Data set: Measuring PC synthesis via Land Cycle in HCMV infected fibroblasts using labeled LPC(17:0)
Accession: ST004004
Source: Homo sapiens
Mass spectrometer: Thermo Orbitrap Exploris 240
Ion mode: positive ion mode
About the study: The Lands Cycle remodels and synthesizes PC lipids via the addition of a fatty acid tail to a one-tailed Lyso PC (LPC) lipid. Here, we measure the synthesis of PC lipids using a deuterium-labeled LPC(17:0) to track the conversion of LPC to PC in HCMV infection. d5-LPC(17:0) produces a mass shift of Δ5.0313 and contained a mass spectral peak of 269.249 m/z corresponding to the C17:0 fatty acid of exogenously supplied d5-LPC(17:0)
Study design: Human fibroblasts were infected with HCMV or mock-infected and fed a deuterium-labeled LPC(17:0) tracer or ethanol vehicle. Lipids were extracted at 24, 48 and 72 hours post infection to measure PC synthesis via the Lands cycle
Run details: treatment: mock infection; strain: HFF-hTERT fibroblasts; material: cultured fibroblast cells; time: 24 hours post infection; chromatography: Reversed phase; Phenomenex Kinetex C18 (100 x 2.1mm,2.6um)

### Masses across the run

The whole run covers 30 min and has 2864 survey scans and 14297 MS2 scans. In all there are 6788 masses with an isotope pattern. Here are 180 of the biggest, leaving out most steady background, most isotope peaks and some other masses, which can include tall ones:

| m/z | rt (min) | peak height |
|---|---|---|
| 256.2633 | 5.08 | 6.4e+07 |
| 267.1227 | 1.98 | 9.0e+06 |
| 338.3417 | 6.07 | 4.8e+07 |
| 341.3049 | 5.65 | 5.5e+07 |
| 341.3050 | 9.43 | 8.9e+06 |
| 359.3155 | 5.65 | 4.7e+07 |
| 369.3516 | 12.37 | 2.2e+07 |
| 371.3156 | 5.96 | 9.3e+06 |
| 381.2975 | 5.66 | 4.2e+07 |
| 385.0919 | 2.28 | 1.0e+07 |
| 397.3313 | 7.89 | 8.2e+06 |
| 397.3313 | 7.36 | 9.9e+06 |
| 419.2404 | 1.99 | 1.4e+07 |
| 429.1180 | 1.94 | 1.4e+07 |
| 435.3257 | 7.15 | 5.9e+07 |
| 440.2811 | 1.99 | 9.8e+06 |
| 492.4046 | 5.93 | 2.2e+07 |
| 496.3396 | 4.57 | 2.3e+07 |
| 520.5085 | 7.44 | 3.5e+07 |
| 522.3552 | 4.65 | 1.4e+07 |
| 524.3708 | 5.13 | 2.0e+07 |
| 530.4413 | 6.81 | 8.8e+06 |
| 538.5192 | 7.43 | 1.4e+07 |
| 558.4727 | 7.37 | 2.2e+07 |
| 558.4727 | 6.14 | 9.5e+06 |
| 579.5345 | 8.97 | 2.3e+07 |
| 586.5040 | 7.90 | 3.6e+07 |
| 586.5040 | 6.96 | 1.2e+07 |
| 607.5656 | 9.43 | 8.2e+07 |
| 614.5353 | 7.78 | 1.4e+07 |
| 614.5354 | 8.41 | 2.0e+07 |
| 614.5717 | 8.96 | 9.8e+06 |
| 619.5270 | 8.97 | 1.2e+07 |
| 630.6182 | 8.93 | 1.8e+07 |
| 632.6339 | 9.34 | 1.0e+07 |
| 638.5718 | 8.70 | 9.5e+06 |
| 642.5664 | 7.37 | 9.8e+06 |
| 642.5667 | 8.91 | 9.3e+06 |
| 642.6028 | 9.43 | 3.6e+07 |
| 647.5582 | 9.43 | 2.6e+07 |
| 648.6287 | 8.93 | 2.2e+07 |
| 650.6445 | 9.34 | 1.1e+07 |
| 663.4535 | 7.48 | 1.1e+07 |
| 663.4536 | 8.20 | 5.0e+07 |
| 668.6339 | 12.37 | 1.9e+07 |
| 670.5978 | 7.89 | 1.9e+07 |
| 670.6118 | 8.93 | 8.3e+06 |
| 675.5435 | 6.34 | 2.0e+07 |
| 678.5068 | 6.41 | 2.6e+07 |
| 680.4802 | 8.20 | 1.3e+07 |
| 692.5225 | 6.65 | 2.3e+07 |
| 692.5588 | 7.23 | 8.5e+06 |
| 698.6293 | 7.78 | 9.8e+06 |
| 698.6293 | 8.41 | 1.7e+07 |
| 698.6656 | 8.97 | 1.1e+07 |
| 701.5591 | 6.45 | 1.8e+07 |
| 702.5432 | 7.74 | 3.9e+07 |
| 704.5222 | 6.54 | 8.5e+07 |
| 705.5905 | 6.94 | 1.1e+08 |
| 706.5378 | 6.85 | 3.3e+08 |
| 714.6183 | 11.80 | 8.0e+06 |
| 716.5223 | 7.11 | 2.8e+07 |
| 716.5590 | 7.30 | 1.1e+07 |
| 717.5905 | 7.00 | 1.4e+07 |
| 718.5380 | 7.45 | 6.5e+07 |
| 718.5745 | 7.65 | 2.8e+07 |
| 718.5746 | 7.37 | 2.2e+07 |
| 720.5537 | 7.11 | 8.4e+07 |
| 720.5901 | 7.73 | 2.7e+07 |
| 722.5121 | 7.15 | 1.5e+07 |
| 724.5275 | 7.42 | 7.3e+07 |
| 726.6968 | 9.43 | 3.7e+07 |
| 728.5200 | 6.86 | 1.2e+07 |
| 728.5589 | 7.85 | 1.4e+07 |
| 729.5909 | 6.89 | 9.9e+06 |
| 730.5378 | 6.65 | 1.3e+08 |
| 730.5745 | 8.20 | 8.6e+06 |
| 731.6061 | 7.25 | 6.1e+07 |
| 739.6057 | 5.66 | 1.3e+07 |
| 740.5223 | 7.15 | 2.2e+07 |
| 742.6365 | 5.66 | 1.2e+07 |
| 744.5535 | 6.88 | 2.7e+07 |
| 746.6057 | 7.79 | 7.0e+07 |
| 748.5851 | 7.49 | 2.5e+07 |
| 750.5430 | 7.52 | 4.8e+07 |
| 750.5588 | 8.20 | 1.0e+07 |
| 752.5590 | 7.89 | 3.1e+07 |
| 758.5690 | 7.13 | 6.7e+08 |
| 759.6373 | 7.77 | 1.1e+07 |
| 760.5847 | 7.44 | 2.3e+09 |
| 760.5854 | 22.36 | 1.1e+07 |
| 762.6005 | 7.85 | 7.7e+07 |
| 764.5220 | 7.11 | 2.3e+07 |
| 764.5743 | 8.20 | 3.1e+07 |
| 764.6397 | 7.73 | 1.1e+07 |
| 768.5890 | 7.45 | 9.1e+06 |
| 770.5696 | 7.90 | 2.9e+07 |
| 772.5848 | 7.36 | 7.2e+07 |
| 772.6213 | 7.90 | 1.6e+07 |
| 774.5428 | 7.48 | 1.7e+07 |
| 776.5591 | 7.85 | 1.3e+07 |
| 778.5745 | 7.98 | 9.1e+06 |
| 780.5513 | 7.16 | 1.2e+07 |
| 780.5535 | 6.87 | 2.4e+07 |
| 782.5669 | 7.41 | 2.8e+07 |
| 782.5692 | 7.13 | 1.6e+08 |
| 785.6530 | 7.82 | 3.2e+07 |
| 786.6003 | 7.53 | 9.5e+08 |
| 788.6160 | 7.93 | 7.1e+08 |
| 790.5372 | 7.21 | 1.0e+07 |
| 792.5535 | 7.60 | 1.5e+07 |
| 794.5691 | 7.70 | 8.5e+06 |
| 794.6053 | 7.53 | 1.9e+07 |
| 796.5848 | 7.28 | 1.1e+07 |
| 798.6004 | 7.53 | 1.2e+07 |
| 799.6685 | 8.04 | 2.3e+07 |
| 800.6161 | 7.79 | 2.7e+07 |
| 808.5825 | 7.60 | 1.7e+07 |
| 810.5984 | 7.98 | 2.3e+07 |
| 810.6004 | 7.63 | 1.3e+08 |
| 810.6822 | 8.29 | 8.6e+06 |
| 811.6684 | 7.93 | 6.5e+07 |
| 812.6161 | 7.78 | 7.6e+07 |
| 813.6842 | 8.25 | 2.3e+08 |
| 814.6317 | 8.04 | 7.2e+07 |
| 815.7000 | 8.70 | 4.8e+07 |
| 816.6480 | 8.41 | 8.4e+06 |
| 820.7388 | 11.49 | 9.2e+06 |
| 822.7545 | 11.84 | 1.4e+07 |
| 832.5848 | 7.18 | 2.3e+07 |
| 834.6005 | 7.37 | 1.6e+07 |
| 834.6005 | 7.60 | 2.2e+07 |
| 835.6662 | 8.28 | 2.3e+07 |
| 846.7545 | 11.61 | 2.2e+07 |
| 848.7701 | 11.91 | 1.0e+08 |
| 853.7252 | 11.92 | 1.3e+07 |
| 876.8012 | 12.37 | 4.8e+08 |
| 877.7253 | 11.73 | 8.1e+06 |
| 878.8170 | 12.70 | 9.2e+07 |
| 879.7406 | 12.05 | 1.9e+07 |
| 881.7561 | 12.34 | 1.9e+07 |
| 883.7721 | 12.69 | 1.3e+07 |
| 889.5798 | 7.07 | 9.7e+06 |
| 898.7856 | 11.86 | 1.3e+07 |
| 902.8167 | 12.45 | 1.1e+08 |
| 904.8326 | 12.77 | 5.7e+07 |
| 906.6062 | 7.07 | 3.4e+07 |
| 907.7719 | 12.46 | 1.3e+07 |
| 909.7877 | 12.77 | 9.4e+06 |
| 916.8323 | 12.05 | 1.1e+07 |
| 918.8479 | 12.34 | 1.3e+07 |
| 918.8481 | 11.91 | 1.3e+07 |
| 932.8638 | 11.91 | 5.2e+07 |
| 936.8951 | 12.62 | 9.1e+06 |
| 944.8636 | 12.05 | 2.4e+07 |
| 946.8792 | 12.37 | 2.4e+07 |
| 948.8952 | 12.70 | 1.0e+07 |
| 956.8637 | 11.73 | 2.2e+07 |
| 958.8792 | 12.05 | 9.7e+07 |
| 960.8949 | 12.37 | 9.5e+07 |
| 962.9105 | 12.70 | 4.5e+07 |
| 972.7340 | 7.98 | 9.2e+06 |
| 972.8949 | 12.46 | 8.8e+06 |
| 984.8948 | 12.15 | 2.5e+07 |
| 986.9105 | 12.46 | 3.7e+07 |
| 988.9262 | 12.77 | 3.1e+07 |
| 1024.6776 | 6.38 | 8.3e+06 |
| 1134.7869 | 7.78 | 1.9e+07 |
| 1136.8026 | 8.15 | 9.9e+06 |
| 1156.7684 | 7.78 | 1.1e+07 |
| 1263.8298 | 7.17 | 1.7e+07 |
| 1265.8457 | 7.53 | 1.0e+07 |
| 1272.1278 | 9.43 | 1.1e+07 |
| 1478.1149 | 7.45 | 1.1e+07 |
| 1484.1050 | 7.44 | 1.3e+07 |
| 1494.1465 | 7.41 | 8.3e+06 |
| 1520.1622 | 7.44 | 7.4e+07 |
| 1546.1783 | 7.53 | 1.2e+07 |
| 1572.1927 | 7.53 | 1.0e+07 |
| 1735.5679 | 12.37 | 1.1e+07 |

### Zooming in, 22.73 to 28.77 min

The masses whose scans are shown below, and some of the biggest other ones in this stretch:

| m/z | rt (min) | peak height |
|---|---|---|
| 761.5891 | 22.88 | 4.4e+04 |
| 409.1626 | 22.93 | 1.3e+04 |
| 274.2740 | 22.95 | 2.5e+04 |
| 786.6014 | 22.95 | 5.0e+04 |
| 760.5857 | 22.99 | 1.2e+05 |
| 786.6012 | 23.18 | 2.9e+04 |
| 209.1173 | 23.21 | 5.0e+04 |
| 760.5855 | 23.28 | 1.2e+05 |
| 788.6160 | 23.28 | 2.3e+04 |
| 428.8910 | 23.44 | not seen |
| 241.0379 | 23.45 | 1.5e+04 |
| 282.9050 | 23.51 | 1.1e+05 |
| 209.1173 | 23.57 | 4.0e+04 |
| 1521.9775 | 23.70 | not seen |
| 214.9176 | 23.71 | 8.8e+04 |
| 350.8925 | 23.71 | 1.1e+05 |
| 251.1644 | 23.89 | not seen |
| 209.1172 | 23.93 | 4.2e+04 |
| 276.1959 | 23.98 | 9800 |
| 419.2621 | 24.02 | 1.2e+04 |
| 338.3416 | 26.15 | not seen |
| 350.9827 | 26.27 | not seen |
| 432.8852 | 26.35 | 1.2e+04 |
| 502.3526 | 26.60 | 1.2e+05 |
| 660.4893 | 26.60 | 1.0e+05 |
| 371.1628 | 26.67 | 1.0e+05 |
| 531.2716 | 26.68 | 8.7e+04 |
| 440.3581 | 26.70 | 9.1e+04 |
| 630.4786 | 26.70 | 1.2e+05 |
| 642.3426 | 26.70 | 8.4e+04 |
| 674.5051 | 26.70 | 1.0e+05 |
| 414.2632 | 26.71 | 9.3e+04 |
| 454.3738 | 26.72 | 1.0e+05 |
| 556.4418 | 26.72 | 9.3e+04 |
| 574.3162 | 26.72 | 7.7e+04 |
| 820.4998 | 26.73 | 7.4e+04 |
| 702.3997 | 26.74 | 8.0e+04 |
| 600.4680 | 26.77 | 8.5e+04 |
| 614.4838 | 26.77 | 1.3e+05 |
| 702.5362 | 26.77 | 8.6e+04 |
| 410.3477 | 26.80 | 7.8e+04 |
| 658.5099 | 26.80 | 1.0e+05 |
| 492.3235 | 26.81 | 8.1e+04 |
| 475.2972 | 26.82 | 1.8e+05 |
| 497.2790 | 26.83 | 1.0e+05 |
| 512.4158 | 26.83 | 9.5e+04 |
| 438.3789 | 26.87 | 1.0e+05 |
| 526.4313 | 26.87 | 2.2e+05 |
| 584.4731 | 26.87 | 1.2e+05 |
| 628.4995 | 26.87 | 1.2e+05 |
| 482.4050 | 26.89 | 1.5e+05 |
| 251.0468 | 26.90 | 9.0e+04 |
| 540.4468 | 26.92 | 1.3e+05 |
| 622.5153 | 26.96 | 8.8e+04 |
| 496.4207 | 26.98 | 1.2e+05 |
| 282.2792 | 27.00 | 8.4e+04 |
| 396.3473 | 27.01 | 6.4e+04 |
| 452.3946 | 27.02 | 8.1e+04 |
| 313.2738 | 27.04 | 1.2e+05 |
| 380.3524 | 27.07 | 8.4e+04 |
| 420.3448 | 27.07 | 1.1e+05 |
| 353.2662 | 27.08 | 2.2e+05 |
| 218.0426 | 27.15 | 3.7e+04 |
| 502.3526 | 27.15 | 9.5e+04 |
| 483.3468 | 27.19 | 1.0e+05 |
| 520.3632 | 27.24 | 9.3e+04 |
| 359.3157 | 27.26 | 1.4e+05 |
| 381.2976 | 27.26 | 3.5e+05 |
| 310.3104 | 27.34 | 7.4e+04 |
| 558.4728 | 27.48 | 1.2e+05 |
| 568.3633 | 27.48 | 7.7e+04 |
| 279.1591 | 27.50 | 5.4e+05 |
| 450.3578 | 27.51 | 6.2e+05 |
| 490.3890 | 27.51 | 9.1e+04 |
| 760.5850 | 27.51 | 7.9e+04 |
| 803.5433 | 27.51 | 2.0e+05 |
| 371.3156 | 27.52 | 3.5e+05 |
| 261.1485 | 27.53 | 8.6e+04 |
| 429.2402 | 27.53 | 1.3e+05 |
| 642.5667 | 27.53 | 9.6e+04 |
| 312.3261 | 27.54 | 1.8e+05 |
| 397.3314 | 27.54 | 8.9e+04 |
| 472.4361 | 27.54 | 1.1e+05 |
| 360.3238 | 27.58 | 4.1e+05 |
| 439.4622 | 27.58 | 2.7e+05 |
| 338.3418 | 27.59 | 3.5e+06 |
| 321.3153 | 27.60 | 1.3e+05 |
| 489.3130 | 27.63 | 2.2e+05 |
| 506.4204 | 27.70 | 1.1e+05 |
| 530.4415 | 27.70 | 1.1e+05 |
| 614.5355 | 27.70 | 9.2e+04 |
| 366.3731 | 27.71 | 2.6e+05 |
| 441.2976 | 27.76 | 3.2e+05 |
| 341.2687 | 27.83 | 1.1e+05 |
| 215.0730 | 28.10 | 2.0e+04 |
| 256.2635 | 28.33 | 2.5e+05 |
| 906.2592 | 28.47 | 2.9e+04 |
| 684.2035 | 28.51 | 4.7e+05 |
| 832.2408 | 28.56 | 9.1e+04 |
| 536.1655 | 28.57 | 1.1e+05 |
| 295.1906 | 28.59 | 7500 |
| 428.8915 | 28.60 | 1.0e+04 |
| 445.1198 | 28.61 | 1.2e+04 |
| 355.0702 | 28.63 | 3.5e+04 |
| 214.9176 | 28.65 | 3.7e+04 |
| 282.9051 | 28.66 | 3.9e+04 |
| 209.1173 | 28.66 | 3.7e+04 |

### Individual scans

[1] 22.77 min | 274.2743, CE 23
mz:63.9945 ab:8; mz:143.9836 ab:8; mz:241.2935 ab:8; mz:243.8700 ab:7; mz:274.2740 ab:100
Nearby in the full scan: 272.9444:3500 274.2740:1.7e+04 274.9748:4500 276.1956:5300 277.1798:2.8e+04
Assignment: Ion formula probably C16H36NO2+. This scan alone may not settle the call.

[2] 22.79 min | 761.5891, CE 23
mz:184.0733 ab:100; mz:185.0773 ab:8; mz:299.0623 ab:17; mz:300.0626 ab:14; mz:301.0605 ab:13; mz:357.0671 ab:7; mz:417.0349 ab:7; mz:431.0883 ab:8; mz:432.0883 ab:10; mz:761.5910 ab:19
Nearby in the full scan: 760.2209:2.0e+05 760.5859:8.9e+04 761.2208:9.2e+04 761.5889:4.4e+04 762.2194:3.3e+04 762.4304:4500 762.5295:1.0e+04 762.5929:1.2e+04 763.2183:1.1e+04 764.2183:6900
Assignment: Lipid PC 34:1 (C42H82NO8P, [M+H]+); chains and positions are not fixed. What was isolated is the M+1 isotope of that ion. The spectrum may be mixed.

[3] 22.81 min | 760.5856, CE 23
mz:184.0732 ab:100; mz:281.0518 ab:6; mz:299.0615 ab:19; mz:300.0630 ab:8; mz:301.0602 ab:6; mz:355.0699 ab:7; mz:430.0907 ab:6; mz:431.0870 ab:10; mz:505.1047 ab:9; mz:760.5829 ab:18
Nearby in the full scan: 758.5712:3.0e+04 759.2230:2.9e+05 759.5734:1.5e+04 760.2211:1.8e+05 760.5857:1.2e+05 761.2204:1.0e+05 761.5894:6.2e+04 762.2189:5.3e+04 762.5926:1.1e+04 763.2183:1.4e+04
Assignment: C42H83NO8P+; most likely C42H82NO8P as [M+H]+. No structure assigned. Likely class: Glycerophospholipids.
Peak formulas, by exact mass: 184.0732 C5H15NO4P+ | 760.5829 C42H83NO8P+ precursor

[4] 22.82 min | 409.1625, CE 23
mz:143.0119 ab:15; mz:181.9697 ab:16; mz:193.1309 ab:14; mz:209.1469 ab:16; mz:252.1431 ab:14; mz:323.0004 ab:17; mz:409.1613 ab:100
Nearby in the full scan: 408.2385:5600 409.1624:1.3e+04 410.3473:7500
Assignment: Ion formula probably C22H26NaO6+. Another ion of the same compound would help confirm this.

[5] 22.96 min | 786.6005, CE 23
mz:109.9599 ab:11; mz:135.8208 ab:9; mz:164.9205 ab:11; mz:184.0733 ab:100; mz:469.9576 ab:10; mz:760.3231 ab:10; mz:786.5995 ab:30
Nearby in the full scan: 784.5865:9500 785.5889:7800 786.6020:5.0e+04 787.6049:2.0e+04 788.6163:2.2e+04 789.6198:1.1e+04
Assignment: PC 36:2, C44H84NO8P, [M+H]+; phosphatidylcholine by its class-specific fragments.
Peak formulas, by exact mass: 184.0733 C5H15NO4P+ | 786.5995 C44H85NO8P+ precursor

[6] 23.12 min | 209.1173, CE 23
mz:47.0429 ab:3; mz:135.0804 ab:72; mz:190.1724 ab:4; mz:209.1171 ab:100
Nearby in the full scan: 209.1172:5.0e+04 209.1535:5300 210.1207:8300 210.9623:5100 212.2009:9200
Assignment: Composition C12H17O3+; not identified further.
Peak formulas, by exact mass: 135.0804 C9H11O+ | 209.1171 C12H17O3+ precursor

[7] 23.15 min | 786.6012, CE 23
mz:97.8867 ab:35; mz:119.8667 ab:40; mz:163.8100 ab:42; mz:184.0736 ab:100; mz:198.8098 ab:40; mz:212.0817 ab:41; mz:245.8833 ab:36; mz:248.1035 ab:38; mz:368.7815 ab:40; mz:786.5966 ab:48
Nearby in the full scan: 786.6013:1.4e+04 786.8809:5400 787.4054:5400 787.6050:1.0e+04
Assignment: PC 36:2, C44H84NO8P, [M+H]+; phosphatidylcholine by its class-specific fragments.
Peak formulas, by exact mass: 184.0736 C5H15NO4P+ | 248.1035 C14H16O4+• | 786.5966 C44H85NO8P+ precursor

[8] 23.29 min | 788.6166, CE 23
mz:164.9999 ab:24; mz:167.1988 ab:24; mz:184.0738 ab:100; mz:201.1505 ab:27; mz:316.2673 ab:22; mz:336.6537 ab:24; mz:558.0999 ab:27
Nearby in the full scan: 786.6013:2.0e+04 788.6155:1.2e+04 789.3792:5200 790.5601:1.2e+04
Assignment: PC 36:1, C44H86NO8P, [M+H]+; phosphatidylcholine by its class-specific fragments.
Peak formulas, by exact mass: 184.0738 C5H15NO4P+ | 201.1505 C14H19N+•

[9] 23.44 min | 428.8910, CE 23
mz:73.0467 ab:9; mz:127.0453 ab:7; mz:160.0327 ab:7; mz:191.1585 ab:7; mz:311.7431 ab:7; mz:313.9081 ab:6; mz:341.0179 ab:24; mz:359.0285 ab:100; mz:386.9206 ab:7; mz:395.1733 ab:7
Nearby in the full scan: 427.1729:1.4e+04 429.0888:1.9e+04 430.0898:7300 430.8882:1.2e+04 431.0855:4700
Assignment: Likely siloxane background ion.

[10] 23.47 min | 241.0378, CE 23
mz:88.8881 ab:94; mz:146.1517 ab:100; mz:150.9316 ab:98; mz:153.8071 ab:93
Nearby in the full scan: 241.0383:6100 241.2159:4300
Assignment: Likely inorganic or metal-containing ion.

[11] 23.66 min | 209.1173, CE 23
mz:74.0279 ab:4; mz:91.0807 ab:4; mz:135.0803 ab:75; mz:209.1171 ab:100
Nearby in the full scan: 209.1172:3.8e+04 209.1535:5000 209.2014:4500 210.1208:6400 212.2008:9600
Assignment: Composition C12H17O3+; not identified further.
Peak formulas, by exact mass: 135.0803 C9H11O+ | 209.1171 C12H17O3+ precursor

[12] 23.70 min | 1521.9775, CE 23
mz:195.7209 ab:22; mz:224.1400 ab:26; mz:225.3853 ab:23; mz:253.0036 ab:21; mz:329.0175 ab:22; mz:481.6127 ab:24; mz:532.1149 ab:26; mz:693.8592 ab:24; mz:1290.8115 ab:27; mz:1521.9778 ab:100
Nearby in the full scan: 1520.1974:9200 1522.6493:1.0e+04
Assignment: Ion formula probably C85H144NaO17P2+. Some main peaks are unassigned, so the spectrum may be mixed.

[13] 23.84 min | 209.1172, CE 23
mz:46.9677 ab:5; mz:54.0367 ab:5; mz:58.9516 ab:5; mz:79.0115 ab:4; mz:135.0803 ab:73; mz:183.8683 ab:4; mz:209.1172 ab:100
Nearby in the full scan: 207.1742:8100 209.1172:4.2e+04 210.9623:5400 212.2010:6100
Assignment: Composition C12H17O3+; not identified further.
Peak formulas, by exact mass: 135.0803 C9H11O+ | 209.1172 C12H17O3+ precursor

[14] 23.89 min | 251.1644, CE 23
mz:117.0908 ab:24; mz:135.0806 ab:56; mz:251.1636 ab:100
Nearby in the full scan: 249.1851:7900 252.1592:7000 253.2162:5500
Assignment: Composition C15H23O3+; not identified further.
Peak formulas, by exact mass: 117.0908 C6H13O2+ | 135.0806 C9H11O+ | 251.1636 C15H23O3+ precursor

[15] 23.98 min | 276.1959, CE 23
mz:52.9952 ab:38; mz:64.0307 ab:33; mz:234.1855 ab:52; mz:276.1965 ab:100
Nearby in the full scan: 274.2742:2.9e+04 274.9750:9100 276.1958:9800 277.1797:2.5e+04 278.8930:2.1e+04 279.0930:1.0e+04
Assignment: Composition C17H26NO2+; not identified further.
Peak formulas, by exact mass: 64.0307 C5H4+• | 234.1855 C15H24NO+ | 276.1965 C17H26NO2+ precursor

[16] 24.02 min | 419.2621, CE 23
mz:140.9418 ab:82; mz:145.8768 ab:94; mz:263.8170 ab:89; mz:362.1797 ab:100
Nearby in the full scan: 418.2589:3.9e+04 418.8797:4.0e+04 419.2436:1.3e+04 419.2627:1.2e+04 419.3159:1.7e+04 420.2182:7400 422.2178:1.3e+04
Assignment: Ion formula probably C24H36NO5+. What was isolated is the M+1 isotope of that ion. The spectrum may be mixed.

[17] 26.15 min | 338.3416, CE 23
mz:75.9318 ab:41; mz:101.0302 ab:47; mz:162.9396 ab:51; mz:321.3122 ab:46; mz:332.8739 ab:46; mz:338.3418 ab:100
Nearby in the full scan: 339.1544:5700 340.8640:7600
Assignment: Ion formula probably C22H44NO+. Some main peaks are unassigned, so the spectrum may be mixed.

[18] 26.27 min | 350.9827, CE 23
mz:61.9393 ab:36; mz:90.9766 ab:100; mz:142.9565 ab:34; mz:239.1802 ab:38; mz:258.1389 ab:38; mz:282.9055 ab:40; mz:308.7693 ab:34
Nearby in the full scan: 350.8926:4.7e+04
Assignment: Likely inorganic or metal-containing ion.

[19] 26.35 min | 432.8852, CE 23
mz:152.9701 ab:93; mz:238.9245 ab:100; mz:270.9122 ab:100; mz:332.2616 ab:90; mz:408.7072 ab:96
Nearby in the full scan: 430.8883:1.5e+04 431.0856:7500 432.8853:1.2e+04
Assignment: Likely inorganic or metal-containing ion.

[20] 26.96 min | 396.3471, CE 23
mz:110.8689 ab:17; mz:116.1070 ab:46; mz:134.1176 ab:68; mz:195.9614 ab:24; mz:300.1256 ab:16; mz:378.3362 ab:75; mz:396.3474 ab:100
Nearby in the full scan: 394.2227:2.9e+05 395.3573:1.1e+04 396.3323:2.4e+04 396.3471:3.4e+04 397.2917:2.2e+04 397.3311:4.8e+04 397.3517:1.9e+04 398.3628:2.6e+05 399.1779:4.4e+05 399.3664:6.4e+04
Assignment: Composition C24H46NO3+; not identified further.
Peak formulas, by exact mass: 116.1070 C6H14NO+ | 134.1176 C6H16NO2+ | 378.3362 C24H44NO2+ | 396.3474 C24H46NO3+ precursor

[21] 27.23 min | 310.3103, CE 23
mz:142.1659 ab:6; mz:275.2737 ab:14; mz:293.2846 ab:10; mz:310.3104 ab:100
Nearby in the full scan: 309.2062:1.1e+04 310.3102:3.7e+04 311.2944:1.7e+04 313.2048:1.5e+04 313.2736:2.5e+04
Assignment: Composition C20H40NO+; not identified further.
Peak formulas, by exact mass: 275.2737 C20H35+ | 293.2846 C20H37O+ | 310.3104 C20H40NO+ precursor

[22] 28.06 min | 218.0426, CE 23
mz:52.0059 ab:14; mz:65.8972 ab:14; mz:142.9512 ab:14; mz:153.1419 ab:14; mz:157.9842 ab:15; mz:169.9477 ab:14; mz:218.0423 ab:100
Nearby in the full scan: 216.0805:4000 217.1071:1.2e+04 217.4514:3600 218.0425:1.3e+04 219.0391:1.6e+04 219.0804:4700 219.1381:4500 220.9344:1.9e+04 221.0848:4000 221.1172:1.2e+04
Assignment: Likely inorganic or metal-containing ion.

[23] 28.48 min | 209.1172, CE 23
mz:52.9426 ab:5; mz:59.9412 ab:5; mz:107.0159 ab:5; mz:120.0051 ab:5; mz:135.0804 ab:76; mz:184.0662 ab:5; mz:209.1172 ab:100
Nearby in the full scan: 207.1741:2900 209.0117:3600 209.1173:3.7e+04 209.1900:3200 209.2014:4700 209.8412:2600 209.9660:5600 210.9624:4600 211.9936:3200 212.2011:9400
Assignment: Ion formula probably C12H17O3+.
Peak formulas, by exact mass: 135.0804 C9H11O+ | 209.1172 C12H17O3+ precursor

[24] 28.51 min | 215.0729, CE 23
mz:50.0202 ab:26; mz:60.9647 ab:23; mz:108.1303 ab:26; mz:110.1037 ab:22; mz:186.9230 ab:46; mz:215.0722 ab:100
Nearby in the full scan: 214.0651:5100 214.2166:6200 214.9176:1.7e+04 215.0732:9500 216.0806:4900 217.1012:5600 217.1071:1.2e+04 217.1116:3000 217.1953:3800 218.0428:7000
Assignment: Likely inorganic or metal-containing ion. This scan alone may not settle the call. The spectrum may be mixed.

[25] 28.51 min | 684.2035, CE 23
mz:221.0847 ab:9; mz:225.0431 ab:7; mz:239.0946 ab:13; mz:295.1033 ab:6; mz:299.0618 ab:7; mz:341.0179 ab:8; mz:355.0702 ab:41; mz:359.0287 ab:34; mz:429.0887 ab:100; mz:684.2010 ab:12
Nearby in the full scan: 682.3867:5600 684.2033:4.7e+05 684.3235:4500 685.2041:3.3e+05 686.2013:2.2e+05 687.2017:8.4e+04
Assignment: Likely siloxane background ion.

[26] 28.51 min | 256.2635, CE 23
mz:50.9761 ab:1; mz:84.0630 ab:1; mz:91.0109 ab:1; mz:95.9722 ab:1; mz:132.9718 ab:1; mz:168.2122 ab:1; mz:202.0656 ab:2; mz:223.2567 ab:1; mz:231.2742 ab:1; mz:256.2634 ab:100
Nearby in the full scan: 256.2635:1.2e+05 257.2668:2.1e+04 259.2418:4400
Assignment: Ion formula probably C16H34NO+. This scan alone may not settle the call.

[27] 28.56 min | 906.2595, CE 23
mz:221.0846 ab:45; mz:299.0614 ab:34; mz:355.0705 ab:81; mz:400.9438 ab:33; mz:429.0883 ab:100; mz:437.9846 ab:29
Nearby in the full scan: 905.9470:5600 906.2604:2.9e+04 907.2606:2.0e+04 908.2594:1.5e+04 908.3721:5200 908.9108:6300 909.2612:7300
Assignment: Likely siloxane background ion.

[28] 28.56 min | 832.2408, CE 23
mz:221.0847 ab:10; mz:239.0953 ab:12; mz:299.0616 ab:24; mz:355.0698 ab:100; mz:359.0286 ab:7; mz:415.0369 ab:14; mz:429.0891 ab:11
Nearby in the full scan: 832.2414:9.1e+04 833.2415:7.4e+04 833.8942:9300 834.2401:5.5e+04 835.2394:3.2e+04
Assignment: Likely siloxane background ion.

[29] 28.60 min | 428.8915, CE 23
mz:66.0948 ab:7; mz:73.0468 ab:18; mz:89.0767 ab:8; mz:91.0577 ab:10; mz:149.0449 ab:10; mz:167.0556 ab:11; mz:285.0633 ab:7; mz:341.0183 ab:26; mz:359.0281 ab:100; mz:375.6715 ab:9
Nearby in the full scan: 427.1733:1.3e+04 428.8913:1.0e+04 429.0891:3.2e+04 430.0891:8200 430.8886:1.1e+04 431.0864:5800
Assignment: Likely siloxane background ion. The spectrum may be mixed.

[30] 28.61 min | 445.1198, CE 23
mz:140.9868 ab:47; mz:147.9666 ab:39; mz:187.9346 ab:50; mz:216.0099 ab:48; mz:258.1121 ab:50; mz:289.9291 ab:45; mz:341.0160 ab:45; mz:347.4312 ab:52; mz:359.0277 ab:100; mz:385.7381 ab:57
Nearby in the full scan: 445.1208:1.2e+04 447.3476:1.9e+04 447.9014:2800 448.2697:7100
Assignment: Likely siloxane background ion. This scan alone may not settle the call.

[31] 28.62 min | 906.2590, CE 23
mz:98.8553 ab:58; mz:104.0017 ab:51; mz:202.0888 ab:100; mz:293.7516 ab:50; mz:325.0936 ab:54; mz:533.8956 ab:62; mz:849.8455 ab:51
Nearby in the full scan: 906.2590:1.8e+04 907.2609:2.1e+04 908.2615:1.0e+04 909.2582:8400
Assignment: Likely siloxane background ion. This scan alone may not settle the call.

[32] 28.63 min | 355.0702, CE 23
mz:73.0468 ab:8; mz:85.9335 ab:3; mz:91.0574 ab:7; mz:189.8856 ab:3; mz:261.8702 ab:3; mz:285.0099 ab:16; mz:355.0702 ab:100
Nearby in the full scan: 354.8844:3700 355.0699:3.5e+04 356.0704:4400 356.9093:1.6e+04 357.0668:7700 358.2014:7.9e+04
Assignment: Likely siloxane background ion.

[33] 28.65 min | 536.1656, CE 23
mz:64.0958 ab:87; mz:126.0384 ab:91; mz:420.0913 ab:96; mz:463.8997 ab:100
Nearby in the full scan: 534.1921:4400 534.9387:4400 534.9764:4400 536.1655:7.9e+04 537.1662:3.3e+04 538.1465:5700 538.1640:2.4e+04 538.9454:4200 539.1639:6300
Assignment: Likely siloxane background ion. This scan alone may not settle the call.

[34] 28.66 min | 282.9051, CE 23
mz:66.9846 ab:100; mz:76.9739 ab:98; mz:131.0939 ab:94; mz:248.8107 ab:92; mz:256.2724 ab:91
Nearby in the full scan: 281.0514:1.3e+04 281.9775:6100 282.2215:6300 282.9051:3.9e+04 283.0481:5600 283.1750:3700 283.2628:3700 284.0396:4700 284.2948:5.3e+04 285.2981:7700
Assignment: Likely inorganic or metal-containing ion.

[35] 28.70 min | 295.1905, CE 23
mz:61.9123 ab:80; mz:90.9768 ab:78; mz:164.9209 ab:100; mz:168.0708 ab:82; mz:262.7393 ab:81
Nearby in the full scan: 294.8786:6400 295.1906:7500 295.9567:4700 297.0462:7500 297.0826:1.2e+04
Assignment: Ion formula probably C17H27O4+. Another ion of the same compound would help confirm this. Some main peaks are unassigned, so the spectrum may be mixed.

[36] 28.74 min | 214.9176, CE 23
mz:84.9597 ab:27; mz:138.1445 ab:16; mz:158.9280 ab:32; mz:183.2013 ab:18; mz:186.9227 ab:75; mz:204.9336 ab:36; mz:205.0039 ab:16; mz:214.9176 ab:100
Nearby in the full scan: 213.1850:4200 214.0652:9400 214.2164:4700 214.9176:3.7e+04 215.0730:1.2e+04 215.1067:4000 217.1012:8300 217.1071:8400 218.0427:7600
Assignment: Likely inorganic or metal-containing ion.

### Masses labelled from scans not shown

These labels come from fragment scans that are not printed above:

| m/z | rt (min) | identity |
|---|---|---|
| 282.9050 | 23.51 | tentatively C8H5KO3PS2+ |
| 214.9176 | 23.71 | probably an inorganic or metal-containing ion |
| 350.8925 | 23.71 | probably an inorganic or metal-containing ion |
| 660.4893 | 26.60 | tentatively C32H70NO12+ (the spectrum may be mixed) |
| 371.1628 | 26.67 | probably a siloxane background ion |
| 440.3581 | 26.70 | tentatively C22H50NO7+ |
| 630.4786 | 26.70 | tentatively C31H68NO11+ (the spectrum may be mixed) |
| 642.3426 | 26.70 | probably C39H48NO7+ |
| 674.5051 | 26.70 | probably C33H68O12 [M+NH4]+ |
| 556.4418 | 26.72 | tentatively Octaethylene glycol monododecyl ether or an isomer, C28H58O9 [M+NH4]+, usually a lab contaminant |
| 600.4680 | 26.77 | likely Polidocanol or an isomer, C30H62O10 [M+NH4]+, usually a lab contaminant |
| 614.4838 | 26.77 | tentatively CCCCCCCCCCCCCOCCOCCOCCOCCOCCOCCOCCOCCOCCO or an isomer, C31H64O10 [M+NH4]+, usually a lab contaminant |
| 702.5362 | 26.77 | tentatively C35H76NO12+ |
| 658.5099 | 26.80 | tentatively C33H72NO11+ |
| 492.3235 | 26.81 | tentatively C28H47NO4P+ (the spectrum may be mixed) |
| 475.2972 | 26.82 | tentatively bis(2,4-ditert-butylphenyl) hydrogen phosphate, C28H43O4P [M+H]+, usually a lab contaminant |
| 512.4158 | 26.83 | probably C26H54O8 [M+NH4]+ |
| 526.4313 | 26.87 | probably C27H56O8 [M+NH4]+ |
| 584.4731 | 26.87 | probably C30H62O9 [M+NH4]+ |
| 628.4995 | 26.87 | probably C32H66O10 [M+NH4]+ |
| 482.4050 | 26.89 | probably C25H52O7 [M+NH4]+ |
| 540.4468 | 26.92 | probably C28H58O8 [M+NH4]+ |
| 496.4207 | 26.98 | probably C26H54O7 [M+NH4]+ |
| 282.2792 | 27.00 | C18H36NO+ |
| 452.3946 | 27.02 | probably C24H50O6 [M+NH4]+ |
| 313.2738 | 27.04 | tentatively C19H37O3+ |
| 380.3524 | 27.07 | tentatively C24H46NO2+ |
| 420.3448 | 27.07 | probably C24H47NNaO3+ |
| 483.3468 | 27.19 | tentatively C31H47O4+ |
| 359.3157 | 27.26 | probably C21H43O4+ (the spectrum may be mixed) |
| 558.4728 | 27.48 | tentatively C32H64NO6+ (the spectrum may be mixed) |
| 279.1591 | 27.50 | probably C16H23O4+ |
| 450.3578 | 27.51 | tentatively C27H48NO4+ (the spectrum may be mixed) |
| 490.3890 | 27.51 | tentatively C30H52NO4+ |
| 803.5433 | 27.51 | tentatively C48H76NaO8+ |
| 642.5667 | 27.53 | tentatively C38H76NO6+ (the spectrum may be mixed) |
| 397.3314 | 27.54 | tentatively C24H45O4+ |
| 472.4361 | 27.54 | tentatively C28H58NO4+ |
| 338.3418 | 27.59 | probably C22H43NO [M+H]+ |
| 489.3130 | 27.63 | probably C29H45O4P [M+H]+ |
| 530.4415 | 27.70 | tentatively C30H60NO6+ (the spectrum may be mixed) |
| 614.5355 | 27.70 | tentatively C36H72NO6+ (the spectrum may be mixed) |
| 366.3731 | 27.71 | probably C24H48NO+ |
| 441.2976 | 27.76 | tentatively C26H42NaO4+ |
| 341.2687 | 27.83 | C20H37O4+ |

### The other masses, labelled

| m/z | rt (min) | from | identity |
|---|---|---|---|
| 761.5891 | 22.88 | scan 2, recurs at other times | perhaps an isotope peak of C42H83NO8P+ (perhaps background, or a peak's tail) |
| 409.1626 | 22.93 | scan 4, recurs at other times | tentatively C22H26NaO6+ (perhaps background, or a peak's tail) |
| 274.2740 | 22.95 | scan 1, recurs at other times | tentatively C16H36NO2+ (perhaps background, or a peak's tail) |
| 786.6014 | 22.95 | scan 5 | PC 36:2, C44H84NO8P [M+H]+ |
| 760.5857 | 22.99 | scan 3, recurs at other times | probably C42H82NO8P [M+H]+ (perhaps background, or a peak's tail) |
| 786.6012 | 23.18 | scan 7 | PC 36:2, C44H84NO8P [M+H]+ |
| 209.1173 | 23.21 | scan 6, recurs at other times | C12H17O3+ (perhaps background, or a peak's tail) |
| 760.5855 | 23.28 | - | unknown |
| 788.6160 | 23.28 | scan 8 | PC 36:1, C44H86NO8P [M+H]+ |
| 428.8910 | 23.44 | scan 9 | probably a siloxane background ion (not in the survey scan, so doubtful) |
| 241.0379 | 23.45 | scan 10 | probably an inorganic or metal-containing ion |
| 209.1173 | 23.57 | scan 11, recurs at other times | C12H17O3+ (perhaps background, or a peak's tail) |
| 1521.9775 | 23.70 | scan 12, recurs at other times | tentatively C85H144NaO17P2+ (the spectrum may be mixed) (not in the survey scan, so doubtful) (perhaps background, or a peak's tail) |
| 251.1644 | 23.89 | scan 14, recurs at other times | C15H23O3+ (not in the survey scan, so doubtful) (perhaps background, or a peak's tail) |
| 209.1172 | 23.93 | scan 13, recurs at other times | C12H17O3+ (perhaps background, or a peak's tail) |
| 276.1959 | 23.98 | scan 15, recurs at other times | C17H26NO2+ (perhaps background, or a peak's tail) |
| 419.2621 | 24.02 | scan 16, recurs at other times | perhaps an isotope peak of C24H36NO5+ (perhaps background, or a peak's tail) |
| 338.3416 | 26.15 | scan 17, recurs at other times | tentatively C22H44NO+ (the spectrum may be mixed) (not in the survey scan, so doubtful) (perhaps background, or a peak's tail) |
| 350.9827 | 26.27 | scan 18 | probably an inorganic or metal-containing ion (not in the survey scan, so doubtful) |
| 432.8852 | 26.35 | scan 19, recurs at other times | probably an inorganic or metal-containing ion (perhaps background, or a peak's tail) |
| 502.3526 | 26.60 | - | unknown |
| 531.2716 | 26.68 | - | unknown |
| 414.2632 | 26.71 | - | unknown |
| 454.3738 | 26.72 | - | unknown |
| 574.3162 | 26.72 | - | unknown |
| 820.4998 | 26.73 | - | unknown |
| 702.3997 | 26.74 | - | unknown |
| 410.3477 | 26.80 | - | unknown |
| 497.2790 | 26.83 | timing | probably [M+Na]+ of the molecule that gives 475.2972 (C28H43O4P), usually a lab contaminant |
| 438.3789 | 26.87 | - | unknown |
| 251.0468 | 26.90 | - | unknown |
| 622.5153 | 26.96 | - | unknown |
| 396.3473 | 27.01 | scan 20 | C24H46NO3+ |
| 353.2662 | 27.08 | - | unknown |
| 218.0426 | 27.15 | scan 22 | probably an inorganic or metal-containing ion |
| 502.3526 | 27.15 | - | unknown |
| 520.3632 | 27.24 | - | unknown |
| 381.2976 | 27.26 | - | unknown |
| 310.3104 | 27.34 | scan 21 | C20H40NO+ |
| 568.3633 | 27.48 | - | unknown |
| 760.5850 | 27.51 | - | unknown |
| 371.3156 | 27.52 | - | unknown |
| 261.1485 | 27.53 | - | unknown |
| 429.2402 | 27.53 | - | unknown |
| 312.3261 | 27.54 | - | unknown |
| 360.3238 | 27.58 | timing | probably [M+Na]+ of the molecule that gives 338.3418 (C22H43NO) |
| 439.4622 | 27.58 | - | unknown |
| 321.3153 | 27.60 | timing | probably [M+H-NH3]+ of the molecule that gives 338.3418 (C22H43NO) |
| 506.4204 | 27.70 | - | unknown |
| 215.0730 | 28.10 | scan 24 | probably an inorganic or metal-containing ion |
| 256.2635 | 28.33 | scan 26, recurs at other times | tentatively C16H34NO+ (perhaps background, or a peak's tail) |
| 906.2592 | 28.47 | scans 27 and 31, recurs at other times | probably a siloxane background ion (perhaps background, or a peak's tail) |
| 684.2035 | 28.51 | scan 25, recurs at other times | probably a siloxane background ion (perhaps background, or a peak's tail) |
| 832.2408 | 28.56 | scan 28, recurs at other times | probably a siloxane background ion (perhaps background, or a peak's tail) |
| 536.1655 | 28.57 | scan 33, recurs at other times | probably a siloxane background ion (perhaps background, or a peak's tail) |
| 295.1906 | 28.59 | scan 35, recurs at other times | tentatively C17H27O4+ (the spectrum may be mixed) (perhaps background, or a peak's tail) |
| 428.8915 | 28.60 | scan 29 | probably a siloxane background ion |
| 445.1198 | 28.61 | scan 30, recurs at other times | probably a siloxane background ion (perhaps background, or a peak's tail) |
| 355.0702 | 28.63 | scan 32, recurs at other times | probably a siloxane background ion (perhaps background, or a peak's tail) |
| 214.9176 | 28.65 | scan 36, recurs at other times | probably an inorganic or metal-containing ion (perhaps background, or a peak's tail) |
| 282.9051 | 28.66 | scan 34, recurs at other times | probably an inorganic or metal-containing ion (perhaps background, or a peak's tail) |
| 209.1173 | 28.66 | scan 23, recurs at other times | tentatively C12H17O3+ (perhaps background, or a peak's tail) |

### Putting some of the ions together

- At 26.82 min, 2 masses probably come from one molecule, tentatively bis(2,4-ditert-butylphenyl) hydrogen phosphate (C28H43O4P), usually a lab contaminant: 475.2972 [M+H]+ and 497.2790 [M+Na]+.
- At 27.59 min, 3 masses probably come from one molecule, C22H43NO: 338.3418 [M+H]+, 360.3238 [M+Na]+ and 321.3153 [M+H-NH3]+.